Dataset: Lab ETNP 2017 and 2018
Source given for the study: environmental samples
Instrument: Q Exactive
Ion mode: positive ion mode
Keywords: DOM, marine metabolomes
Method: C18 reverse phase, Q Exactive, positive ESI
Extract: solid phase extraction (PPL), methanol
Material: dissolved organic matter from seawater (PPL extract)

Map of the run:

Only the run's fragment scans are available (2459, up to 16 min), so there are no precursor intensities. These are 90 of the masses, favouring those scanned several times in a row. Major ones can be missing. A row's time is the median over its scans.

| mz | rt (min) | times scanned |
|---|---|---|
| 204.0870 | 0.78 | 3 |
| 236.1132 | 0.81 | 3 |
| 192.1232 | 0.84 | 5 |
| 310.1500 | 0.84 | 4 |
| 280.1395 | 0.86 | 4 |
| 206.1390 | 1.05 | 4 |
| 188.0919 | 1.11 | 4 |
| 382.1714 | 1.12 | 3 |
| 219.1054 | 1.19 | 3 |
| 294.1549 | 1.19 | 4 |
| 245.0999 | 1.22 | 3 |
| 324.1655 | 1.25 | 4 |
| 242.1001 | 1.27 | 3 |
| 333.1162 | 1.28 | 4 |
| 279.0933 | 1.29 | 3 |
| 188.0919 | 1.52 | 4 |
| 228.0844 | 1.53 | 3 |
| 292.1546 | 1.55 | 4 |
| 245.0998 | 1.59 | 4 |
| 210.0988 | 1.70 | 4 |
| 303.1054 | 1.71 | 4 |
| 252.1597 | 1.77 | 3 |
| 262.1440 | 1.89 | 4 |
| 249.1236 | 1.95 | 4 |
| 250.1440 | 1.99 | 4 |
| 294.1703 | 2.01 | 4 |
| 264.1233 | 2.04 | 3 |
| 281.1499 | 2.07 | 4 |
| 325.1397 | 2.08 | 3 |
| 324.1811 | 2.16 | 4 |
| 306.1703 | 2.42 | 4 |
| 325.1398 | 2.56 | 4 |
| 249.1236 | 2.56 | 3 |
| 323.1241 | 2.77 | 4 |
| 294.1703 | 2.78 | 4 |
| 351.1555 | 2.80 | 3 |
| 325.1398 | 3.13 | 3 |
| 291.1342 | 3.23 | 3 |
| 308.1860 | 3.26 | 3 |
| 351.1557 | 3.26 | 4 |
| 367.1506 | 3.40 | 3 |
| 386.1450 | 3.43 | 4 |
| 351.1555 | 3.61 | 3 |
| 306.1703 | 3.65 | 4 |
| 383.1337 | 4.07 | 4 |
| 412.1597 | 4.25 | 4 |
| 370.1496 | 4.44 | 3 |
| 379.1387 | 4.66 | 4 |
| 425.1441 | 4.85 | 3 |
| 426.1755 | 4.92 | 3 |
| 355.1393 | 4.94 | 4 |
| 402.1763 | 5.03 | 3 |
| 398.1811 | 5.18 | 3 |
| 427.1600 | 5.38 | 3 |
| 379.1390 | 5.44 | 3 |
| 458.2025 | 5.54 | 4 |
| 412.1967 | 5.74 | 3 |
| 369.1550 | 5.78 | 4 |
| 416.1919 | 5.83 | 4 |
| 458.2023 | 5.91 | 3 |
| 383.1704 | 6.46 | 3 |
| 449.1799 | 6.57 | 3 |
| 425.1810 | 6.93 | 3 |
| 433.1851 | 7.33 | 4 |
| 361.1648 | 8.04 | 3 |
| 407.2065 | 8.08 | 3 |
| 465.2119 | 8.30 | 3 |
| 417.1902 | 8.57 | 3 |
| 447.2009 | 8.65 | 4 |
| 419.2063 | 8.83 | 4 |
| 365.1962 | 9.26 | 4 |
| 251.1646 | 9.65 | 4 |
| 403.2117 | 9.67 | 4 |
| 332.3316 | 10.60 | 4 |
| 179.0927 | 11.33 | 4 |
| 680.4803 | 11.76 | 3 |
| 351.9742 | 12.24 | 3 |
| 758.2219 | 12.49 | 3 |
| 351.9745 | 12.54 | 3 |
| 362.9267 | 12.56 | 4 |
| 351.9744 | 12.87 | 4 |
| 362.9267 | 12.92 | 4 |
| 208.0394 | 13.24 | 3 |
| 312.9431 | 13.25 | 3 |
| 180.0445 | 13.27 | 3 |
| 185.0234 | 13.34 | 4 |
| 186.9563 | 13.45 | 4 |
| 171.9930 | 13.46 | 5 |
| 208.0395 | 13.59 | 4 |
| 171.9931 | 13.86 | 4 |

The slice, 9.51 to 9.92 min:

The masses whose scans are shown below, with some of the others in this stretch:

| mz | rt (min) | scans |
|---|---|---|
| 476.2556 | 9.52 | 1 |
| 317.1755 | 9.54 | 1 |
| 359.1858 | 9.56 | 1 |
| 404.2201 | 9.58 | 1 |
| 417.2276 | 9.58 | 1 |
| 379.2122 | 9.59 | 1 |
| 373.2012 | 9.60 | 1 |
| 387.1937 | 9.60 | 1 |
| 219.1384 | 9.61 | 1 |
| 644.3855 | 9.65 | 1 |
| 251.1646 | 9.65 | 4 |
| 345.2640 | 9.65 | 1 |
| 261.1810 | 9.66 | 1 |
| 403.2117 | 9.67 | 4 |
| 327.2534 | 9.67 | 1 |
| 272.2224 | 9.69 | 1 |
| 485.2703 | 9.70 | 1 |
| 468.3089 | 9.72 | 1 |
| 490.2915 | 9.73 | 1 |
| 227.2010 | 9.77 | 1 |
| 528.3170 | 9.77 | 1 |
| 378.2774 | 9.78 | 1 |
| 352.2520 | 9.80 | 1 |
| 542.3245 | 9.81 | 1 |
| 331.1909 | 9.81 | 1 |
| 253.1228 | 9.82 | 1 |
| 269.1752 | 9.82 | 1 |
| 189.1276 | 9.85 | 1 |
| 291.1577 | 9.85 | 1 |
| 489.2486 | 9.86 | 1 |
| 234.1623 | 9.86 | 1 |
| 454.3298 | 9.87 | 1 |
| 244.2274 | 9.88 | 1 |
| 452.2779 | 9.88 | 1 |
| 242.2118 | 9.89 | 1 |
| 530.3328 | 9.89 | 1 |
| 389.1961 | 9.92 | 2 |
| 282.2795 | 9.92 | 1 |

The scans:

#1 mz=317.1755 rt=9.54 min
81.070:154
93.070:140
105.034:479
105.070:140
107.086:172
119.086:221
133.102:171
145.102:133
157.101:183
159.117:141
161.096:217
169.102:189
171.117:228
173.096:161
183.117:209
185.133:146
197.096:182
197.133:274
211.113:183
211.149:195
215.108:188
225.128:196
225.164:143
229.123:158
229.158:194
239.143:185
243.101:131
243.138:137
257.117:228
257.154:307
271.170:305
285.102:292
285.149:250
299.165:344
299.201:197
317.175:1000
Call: Composition C19H25O4+; not identified further.
Fragment ions: m/z 81.070 C6H9+ | m/z 93.070 C7H9+ | m/z 105.034 C7H5O+ | m/z 105.070 C8H9+ | m/z 107.086 C8H11+ | m/z 119.086 C9H11+ | m/z 133.102 C10H13+ | m/z 145.102 C11H13+ | m/z 157.101 C12H13+ | m/z 159.117 C12H15+ | m/z 161.096 C11H13O+ | m/z 169.102 C13H13+ | m/z 171.117 C13H15+ | m/z 183.117 C14H15+ | m/z 185.133 C14H17+ | m/z 197.096 C14H13O+ | m/z 197.133 C15H17+ | m/z 211.149 C16H19+ | m/z 215.108 C14H15O2+ | m/z 225.128 C16H17O+ | m/z 225.164 C17H21+ | m/z 229.123 C15H17O2+ | m/z 229.158 C16H21O+ | m/z 239.143 C17H19O+ | m/z 243.101 C15H15O3+ | m/z 243.138 C16H19O2+ | m/z 257.154 C17H21O2+ | m/z 271.170 C18H23O2+ | m/z 285.149 C18H21O3+ | m/z 299.165 C19H23O3+ | m/z 317.175 precursor

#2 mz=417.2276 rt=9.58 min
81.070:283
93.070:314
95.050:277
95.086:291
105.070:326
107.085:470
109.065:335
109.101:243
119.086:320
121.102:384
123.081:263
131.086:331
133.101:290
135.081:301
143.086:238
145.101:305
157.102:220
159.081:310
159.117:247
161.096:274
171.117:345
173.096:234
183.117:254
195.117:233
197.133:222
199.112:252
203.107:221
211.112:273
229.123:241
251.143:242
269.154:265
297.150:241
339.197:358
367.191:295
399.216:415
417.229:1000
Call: Composition C24H33O6+; not identified further.
Fragment ions: m/z 81.070 C6H9+ | m/z 93.070 C7H9+ | m/z 95.050 C6H7O+ | m/z 95.086 C7H11+ | m/z 105.070 C8H9+ | m/z 107.085 C8H11+ | m/z 109.065 C7H9O+ | m/z 109.101 C8H13+ | m/z 119.086 C9H11+ | m/z 121.102 C9H13+ | m/z 123.081 C8H11O+ | m/z 131.086 C10H11+ | m/z 133.101 C10H13+ | m/z 135.081 C9H11O+ | m/z 143.086 C11H11+ | m/z 145.101 C11H13+ | m/z 157.102 C12H13+ | m/z 159.081 C11H11O+ | m/z 159.117 C12H15+ | m/z 161.096 C11H13O+ | m/z 171.117 C13H15+ | m/z 183.117 C14H15+ | m/z 195.117 C15H15+ | m/z 197.133 C15H17+ | m/z 199.112 C14H15O+ | m/z 203.107 C13H15O2+ | m/z 211.112 C15H15O+ | m/z 229.123 C15H17O2+ | m/z 251.143 C18H19O+ | m/z 269.154 C18H21O2+ | m/z 297.150 C19H21O3+ | m/z 339.197 C22H27O3+ | m/z 367.191 C23H27O4+ | m/z 399.216 C24H31O5+ | m/z 417.229 precursor

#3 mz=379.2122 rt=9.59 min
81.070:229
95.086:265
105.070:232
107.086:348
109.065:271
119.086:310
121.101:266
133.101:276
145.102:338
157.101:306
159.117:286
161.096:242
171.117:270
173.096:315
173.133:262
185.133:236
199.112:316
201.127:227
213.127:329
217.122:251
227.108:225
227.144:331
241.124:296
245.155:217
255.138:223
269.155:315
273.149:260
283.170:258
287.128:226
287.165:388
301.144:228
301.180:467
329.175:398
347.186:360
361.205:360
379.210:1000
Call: Composition C21H31O6+; not identified further.
Fragment ions: m/z 81.070 C6H9+ | m/z 95.086 C7H11+ | m/z 105.070 C8H9+ | m/z 107.086 C8H11+ | m/z 109.065 C7H9O+ | m/z 119.086 C9H11+ | m/z 121.101 C9H13+ | m/z 133.101 C10H13+ | m/z 145.102 C11H13+ | m/z 157.101 C12H13+ | m/z 159.117 C12H15+ | m/z 161.096 C11H13O+ | m/z 171.117 C13H15+ | m/z 173.133 C13H17+ | m/z 185.133 C14H17+ | m/z 199.112 C14H15O+ | m/z 201.127 C14H17O+ | m/z 213.127 C15H17O+ | m/z 217.122 C14H17O2+ | m/z 227.144 C16H19O+ | m/z 245.155 C16H21O2+ | m/z 269.155 C18H21O2+ | m/z 273.149 C17H21O3+ | m/z 283.170 C19H23O2+ | m/z 287.165 C18H23O3+ | m/z 301.144 C18H21O4+ | m/z 301.180 C19H25O3+ | m/z 329.175 C20H25O4+ | m/z 347.186 C20H27O5+ | m/z 379.210 precursor

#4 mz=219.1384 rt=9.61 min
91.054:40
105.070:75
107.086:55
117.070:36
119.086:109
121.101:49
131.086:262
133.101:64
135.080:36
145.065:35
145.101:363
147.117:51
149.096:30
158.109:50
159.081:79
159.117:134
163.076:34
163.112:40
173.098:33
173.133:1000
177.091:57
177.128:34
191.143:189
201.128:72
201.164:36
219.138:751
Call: Composition C14H19O2+; not identified further.
Fragment ions: m/z 105.070 C8H9+ | m/z 107.086 C8H11+ | m/z 119.086 C9H11+ | m/z 121.101 C9H13+ | m/z 131.086 C10H11+ | m/z 133.101 C10H13+ | m/z 145.101 C11H13+ | m/z 147.117 C11H15+ | m/z 159.081 C11H11O+ | m/z 159.117 C12H15+ | m/z 163.112 C11H15O+ | m/z 173.133 C13H17+ | m/z 177.091 C11H13O2+ | m/z 191.143 C13H19O+ | m/z 201.128 C14H17O+ | m/z 219.138 precursor

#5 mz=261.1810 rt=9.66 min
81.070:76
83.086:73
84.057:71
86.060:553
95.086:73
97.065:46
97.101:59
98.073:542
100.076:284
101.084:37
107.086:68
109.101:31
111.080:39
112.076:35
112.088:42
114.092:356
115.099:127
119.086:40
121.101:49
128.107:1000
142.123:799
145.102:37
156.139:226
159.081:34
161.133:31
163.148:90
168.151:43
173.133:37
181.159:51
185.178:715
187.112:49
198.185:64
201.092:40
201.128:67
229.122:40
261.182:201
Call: Likely formula C12H24N2O4 ([M+H]+, ion C12H25N2O4+).
Fragment ions: m/z 81.070 C6H9+ | m/z 83.086 C6H11+ | m/z 86.060 C4H8NO+ | m/z 95.086 C7H11+ | m/z 97.065 C6H9O+ | m/z 97.101 C7H13+ | m/z 100.076 C5H10NO+ | m/z 107.086 C8H11+ | m/z 114.092 C6H12NO+ | m/z 121.101 C9H13+ | m/z 128.107 C7H14NO+ | m/z 142.123 C8H16NO+ | m/z 156.139 C9H18NO+ | m/z 261.182 precursor

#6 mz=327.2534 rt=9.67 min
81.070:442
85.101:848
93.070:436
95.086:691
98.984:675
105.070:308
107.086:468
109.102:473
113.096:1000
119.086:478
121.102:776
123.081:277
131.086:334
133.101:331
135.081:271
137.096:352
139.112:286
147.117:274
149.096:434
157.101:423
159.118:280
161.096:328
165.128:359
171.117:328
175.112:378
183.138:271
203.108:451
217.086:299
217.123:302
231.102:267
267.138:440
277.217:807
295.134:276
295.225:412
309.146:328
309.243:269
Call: Composition C19H35O4+; not identified further.
Fragment ions: m/z 81.070 C6H9+ | m/z 85.101 C6H13+ | m/z 93.070 C7H9+ | m/z 95.086 C7H11+ | m/z 105.070 C8H9+ | m/z 107.086 C8H11+ | m/z 109.102 C8H13+ | m/z 113.096 C7H13O+ | m/z 119.086 C9H11+ | m/z 121.102 C9H13+ | m/z 123.081 C8H11O+ | m/z 131.086 C10H11+ | m/z 133.101 C10H13+ | m/z 135.081 C9H11O+ | m/z 137.096 C9H13O+ | m/z 139.112 C9H15O+ | m/z 147.117 C11H15+ | m/z 149.096 C10H13O+ | m/z 157.101 C12H13+ | m/z 159.118 C12H15+ | m/z 161.096 C11H13O+ | m/z 165.128 C11H17O+ | m/z 171.117 C13H15+ | m/z 175.112 C12H15O+ | m/z 183.138 C11H19O2+ | m/z 277.217 C18H29O2+ | m/z 309.243 C19H33O3+

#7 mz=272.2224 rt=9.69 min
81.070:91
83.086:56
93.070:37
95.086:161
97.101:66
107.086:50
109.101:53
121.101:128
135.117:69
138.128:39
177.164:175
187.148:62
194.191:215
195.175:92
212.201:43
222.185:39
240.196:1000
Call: Composition C15H30NO3+; not identified further.
Fragment ions: m/z 81.070 C6H9+ | m/z 83.086 C6H11+ | m/z 95.086 C7H11+ | m/z 97.101 C7H13+ | m/z 107.086 C8H11+ | m/z 109.101 C8H13+ | m/z 121.101 C9H13+ | m/z 135.117 C10H15+ | m/z 177.164 C13H21+ | m/z 187.148 C14H19+ | m/z 194.191 C13H24N+ | m/z 195.175 C13H23O+ | m/z 212.201 C13H26NO+ | m/z 240.196 C14H26NO2+

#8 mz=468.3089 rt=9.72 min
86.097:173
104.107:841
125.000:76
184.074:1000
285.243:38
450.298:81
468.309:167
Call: lysophosphatidylcholine; LPC 14:0; C22H46NO7P; [M+H]+.
Fragment ions: m/z 86.097 C5H12N+ | m/z 104.107 C5H14NO+ | m/z 125.000 C2H6O4P+ | m/z 184.074 C5H15NO4P+ | m/z 450.298 C22H45NO6P+ | m/z 468.309 precursor

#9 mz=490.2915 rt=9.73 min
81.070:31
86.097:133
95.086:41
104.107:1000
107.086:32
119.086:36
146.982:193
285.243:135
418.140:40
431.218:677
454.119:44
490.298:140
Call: Elutes with scan 8, and the two masses fit one molecule, C22H46NO7P, as [M+H]+ there and [M+Na]+ here. Level 3: C22H46NO7P | [M+Na]+ | LPC 14:0 or isomer. Class: lysophosphatidylcholine.
Fragment ions: m/z 86.097 C5H12N+ | m/z 104.107 C5H14NO+ | m/z 146.982 C2H5NaO4P+ | m/z 285.243 C17H33O3+ | m/z 431.218 C19H37NaO7P+

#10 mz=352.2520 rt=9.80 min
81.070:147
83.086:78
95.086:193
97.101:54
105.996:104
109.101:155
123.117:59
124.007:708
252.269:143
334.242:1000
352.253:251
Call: Likely formula C17H37NO4S ([M+H]+, ion C17H38NO4S+). Class: Organic sulfonic acids and derivatives.
Fragment ions: m/z 81.070 C6H9+ | m/z 83.086 C6H11+ | m/z 95.086 C7H11+ | m/z 97.101 C7H13+ | m/z 105.996 C2H4NO2S+ | m/z 109.101 C8H13+ | m/z 123.117 C9H15+ | m/z 124.007 C2H6NO3S+ | m/z 252.269 C17H34N+ | m/z 334.242 C17H36NO3S+ | m/z 352.253 precursor

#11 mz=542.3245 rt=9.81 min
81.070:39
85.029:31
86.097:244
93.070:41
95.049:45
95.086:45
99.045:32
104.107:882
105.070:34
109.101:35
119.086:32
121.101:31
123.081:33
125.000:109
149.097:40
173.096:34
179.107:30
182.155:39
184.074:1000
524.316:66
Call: Lipid: LPC 20:5 (C28H48NO7P, [M+H]+).
Fragment ions: m/z 86.097 C5H12N+ | m/z 93.070 C7H9+ | m/z 95.049 C6H7O+ | m/z 95.086 C7H11+ | m/z 104.107 C5H14NO+ | m/z 125.000 C2H6O4P+ | m/z 184.074 C5H15NO4P+ | m/z 524.316 C28H47NO6P+

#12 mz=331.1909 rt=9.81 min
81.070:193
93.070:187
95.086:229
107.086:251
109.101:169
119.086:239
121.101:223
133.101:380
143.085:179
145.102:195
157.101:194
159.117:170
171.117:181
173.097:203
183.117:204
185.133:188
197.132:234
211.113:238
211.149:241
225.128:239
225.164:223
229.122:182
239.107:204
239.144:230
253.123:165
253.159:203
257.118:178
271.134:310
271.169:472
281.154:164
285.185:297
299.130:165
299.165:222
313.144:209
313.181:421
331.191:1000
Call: Composition C20H27O4+; not identified further.
Fragment ions: m/z 81.070 C6H9+ | m/z 93.070 C7H9+ | m/z 95.086 C7H11+ | m/z 107.086 C8H11+ | m/z 109.101 C8H13+ | m/z 119.086 C9H11+ | m/z 121.101 C9H13+ | m/z 133.101 C10H13+ | m/z 143.085 C11H11+ | m/z 145.102 C11H13+ | m/z 157.101 C12H13+ | m/z 159.117 C12H15+ | m/z 171.117 C13H15+ | m/z 183.117 C14H15+ | m/z 185.133 C14H17+ | m/z 197.132 C15H17+ | m/z 211.113 C15H15O+ | m/z 211.149 C16H19+ | m/z 225.128 C16H17O+ | m/z 225.164 C17H21+ | m/z 229.122 C15H17O2+ | m/z 239.144 C17H19O+ | m/z 253.123 C17H17O2+ | m/z 253.159 C18H21O+ | m/z 257.118 C16H17O3+ | m/z 271.134 C17H19O3+ | m/z 271.169 C18H23O2+ | m/z 281.154 C19H21O2+ | m/z 285.185 C19H25O2+ | m/z 299.165 C19H23O3+ | m/z 313.181 C20H25O3+ | m/z 331.191 precursor

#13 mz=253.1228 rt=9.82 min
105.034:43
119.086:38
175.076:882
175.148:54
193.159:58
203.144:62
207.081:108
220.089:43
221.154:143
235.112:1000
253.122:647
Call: Composition C17H17O2+; not identified further. Possibly formed in the source.
Fragment ions: m/z 105.034 C7H5O+ | m/z 175.076 C11H11O2+ | m/z 207.081 C15H11O+ | m/z 235.112 C17H15O+ | m/z 253.122 precursor

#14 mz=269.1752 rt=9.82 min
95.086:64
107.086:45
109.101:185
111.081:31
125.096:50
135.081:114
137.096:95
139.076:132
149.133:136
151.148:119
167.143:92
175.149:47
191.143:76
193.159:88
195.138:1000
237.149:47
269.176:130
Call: Likely formula C15H24O4 ([M+H]+, ion C15H25O4+).
Fragment ions: m/z 95.086 C7H11+ | m/z 107.086 C8H11+ | m/z 109.101 C8H13+ | m/z 125.096 C8H13O+ | m/z 135.081 C9H11O+ | m/z 137.096 C9H13O+ | m/z 139.076 C8H11O2+ | m/z 149.133 C11H17+ | m/z 151.148 C11H19+ | m/z 167.143 C11H19O+ | m/z 175.149 C13H19+ | m/z 191.143 C13H19O+ | m/z 193.159 C13H21O+ | m/z 195.138 C12H19O2+ | m/z 237.149 C14H21O3+ | m/z 269.176 precursor

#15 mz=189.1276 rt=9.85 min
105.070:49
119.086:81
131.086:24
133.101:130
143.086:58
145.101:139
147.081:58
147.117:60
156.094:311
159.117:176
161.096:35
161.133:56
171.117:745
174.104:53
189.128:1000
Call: Composition C13H17O+; not identified further.
Fragment ions: m/z 105.070 C8H9+ | m/z 119.086 C9H11+ | m/z 133.101 C10H13+ | m/z 143.086 C11H11+ | m/z 145.101 C11H13+ | m/z 147.081 C10H11O+ | m/z 147.117 C11H15+ | m/z 156.094 C12H12+• | m/z 159.117 C12H15+ | m/z 161.096 C11H13O+ | m/z 161.133 C12H17+ | m/z 171.117 C13H15+ | m/z 189.128 precursor

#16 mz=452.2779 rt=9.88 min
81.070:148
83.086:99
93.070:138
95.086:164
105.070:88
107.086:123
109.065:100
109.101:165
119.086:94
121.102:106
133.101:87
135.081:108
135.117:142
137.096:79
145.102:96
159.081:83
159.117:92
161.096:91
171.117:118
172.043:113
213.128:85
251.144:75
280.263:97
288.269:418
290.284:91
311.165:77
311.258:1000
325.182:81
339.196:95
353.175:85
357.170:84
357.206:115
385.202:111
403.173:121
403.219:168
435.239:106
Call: LPE 16:1, C21H42NO7P, [M+H]+; lysophosphatidylethanolamine by its class-specific fragments. Double-bond position and branching are not determined.
Fragment ions: m/z 81.070 C6H9+ | m/z 83.086 C6H11+ | m/z 93.070 C7H9+ | m/z 95.086 C7H11+ | m/z 105.070 C8H9+ | m/z 107.086 C8H11+ | m/z 109.065 C7H9O+ | m/z 109.101 C8H13+ | m/z 119.086 C9H11+ | m/z 121.102 C9H13+ | m/z 133.101 C10H13+ | m/z 135.081 C9H11O+ | m/z 135.117 C10H15+ | m/z 137.096 C9H13O+ | m/z 145.102 C11H13+ | m/z 159.081 C11H11O+ | m/z 159.117 C12H15+ | m/z 161.096 C11H13O+ | m/z 171.117 C13H15+ | m/z 213.128 C15H17O+ | m/z 280.263 C18H34NO+ | m/z 288.269 C20H34N+ | m/z 290.284 C20H36N+ | m/z 311.258 C19H35O3+ | m/z 357.206 C18H32NO4P+•

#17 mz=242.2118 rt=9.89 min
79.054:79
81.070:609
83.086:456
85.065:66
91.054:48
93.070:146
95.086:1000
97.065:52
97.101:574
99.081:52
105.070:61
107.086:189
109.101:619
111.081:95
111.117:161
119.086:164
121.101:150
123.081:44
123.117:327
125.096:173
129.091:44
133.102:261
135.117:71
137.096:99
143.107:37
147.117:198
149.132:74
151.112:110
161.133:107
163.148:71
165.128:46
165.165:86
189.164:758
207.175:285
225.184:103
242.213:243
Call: Composition C14H28NO2+; not identified further.
Fragment ions: m/z 79.054 C6H7+ | m/z 81.070 C6H9+ | m/z 83.086 C6H11+ | m/z 85.065 C5H9O+ | m/z 91.054 C7H7+ | m/z 93.070 C7H9+ | m/z 95.086 C7H11+ | m/z 97.065 C6H9O+ | m/z 97.101 C7H13+ | m/z 99.081 C6H11O+ | m/z 105.070 C8H9+ | m/z 107.086 C8H11+ | m/z 109.101 C8H13+ | m/z 111.081 C7H11O+ | m/z 111.117 C8H15+ | m/z 119.086 C9H11+ | m/z 121.101 C9H13+ | m/z 123.081 C8H11O+ | m/z 123.117 C9H15+ | m/z 125.096 C8H13O+ | m/z 129.091 C7H13O2+ | m/z 133.102 C10H13+ | m/z 147.117 C11H15+ | m/z 149.132 C11H17+ | m/z 161.133 C12H17+ | m/z 163.148 C12H19+ | m/z 165.128 C11H17O+ | m/z 165.165 C12H21+ | m/z 189.164 C14H21+ | m/z 207.175 C14H23O+ | m/z 225.184 C14H25O2+ | m/z 242.213 precursor

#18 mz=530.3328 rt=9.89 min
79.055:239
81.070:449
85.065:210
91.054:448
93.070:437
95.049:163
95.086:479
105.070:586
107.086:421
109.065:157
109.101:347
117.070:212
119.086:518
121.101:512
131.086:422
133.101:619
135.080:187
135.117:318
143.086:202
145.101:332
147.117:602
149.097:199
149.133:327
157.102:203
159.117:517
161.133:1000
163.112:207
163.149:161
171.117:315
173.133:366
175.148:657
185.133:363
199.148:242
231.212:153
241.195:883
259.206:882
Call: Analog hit: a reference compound | C=C1C(OC2OC(CO)C(O)C(O)C2O)CC2C(C)(C)C(O)CCC2(C)C1CCC(C)=CCO | [M+NH4]+ | delta +27.9949 | +CO. Formula C27H44O9, [M+NH4]+. The formula is firmer than the structure.
Fragment ions: m/z 79.055 C6H7+ | m/z 81.070 C6H9+ | m/z 91.054 C7H7+ | m/z 93.070 C7H9+ | m/z 95.049 C6H7O+ | m/z 95.086 C7H11+ | m/z 105.070 C8H9+ | m/z 107.086 C8H11+ | m/z 109.065 C7H9O+ | m/z 109.101 C8H13+ | m/z 117.070 C9H9+ | m/z 119.086 C9H11+ | m/z 121.101 C9H13+ | m/z 131.086 C10H11+ | m/z 133.101 C10H13+ | m/z 135.080 C9H11O+ | m/z 135.117 C10H15+ | m/z 143.086 C11H11+ | m/z 145.101 C11H13+ | m/z 147.117 C11H15+ | m/z 149.097 C10H13O+ | m/z 149.133 C11H17+ | m/z 157.102 C12H13+ | m/z 159.117 C12H15+ | m/z 161.133 C12H17+ | m/z 163.112 C11H15O+ | m/z 163.149 C12H19+ | m/z 171.117 C13H15+ | m/z 173.133 C13H17+ | m/z 175.148 C13H19+ | m/z 185.133 C14H17+ | m/z 199.148 C15H19+ | m/z 241.195 C18H25+

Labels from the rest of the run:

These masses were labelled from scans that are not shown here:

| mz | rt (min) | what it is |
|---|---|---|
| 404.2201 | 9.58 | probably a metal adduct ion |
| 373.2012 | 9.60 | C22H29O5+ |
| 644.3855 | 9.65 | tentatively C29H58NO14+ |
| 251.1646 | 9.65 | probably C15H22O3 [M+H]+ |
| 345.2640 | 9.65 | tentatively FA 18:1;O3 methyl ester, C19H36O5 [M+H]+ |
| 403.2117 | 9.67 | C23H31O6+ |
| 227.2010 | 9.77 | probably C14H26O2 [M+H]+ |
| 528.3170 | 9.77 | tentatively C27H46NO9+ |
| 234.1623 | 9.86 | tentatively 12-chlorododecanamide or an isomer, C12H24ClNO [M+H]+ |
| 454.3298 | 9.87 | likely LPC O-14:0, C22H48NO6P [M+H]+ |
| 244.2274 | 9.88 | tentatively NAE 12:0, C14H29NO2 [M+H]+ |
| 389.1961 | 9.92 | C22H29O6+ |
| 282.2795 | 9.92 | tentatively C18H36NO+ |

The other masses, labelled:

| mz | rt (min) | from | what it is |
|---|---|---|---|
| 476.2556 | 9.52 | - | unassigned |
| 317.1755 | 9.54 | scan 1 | C19H25O4+ |
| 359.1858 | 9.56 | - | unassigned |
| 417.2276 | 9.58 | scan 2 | C24H33O6+ |
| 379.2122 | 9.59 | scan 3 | C21H31O6+ |
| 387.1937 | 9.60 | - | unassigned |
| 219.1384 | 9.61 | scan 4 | C14H19O2+ |
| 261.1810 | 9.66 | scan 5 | probably C12H24N2O4 [M+H]+ |
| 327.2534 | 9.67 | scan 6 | C19H35O4+ |
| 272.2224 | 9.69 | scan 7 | C15H30NO3+ |
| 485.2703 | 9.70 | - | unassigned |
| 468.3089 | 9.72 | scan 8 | LPC 14:0, C22H46NO7P [M+H]+ |
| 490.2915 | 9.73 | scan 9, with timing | probably [M+Na]+ of the molecule that gives 468.3089 (LPC 14:0) |
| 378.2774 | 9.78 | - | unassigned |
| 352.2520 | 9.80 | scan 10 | probably C17H37NO4S [M+H]+ |
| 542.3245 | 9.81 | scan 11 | LPC 20:5, C28H48NO7P [M+H]+ |
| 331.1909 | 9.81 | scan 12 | C20H27O4+ |
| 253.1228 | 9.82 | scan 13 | C17H17O2+ |
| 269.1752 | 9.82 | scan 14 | probably C15H24O4 [M+H]+ |
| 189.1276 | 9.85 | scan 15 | C13H17O+ |
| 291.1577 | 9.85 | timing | probably [M+Na]+ of the molecule that gives 269.1752 (C15H24O4) |
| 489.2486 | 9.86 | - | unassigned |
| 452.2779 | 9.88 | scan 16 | LPE 16:1, C21H42NO7P [M+H]+ |
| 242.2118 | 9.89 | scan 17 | C14H28NO2+, in a PEG-type series, so probably a contaminant |
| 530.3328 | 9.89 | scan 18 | probably C27H44O9 [M+NH4]+ |

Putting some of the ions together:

- At 9.72 min, 2 masses probably come from one molecule, LPC 14:0 (C22H46NO7P): 468.3089 [M+H]+ and 490.2915 [M+Na]+.
- At 9.82 min, 2 masses probably come from one molecule, C15H24O4: 269.1752 [M+H]+ and 291.1577 [M+Na]+.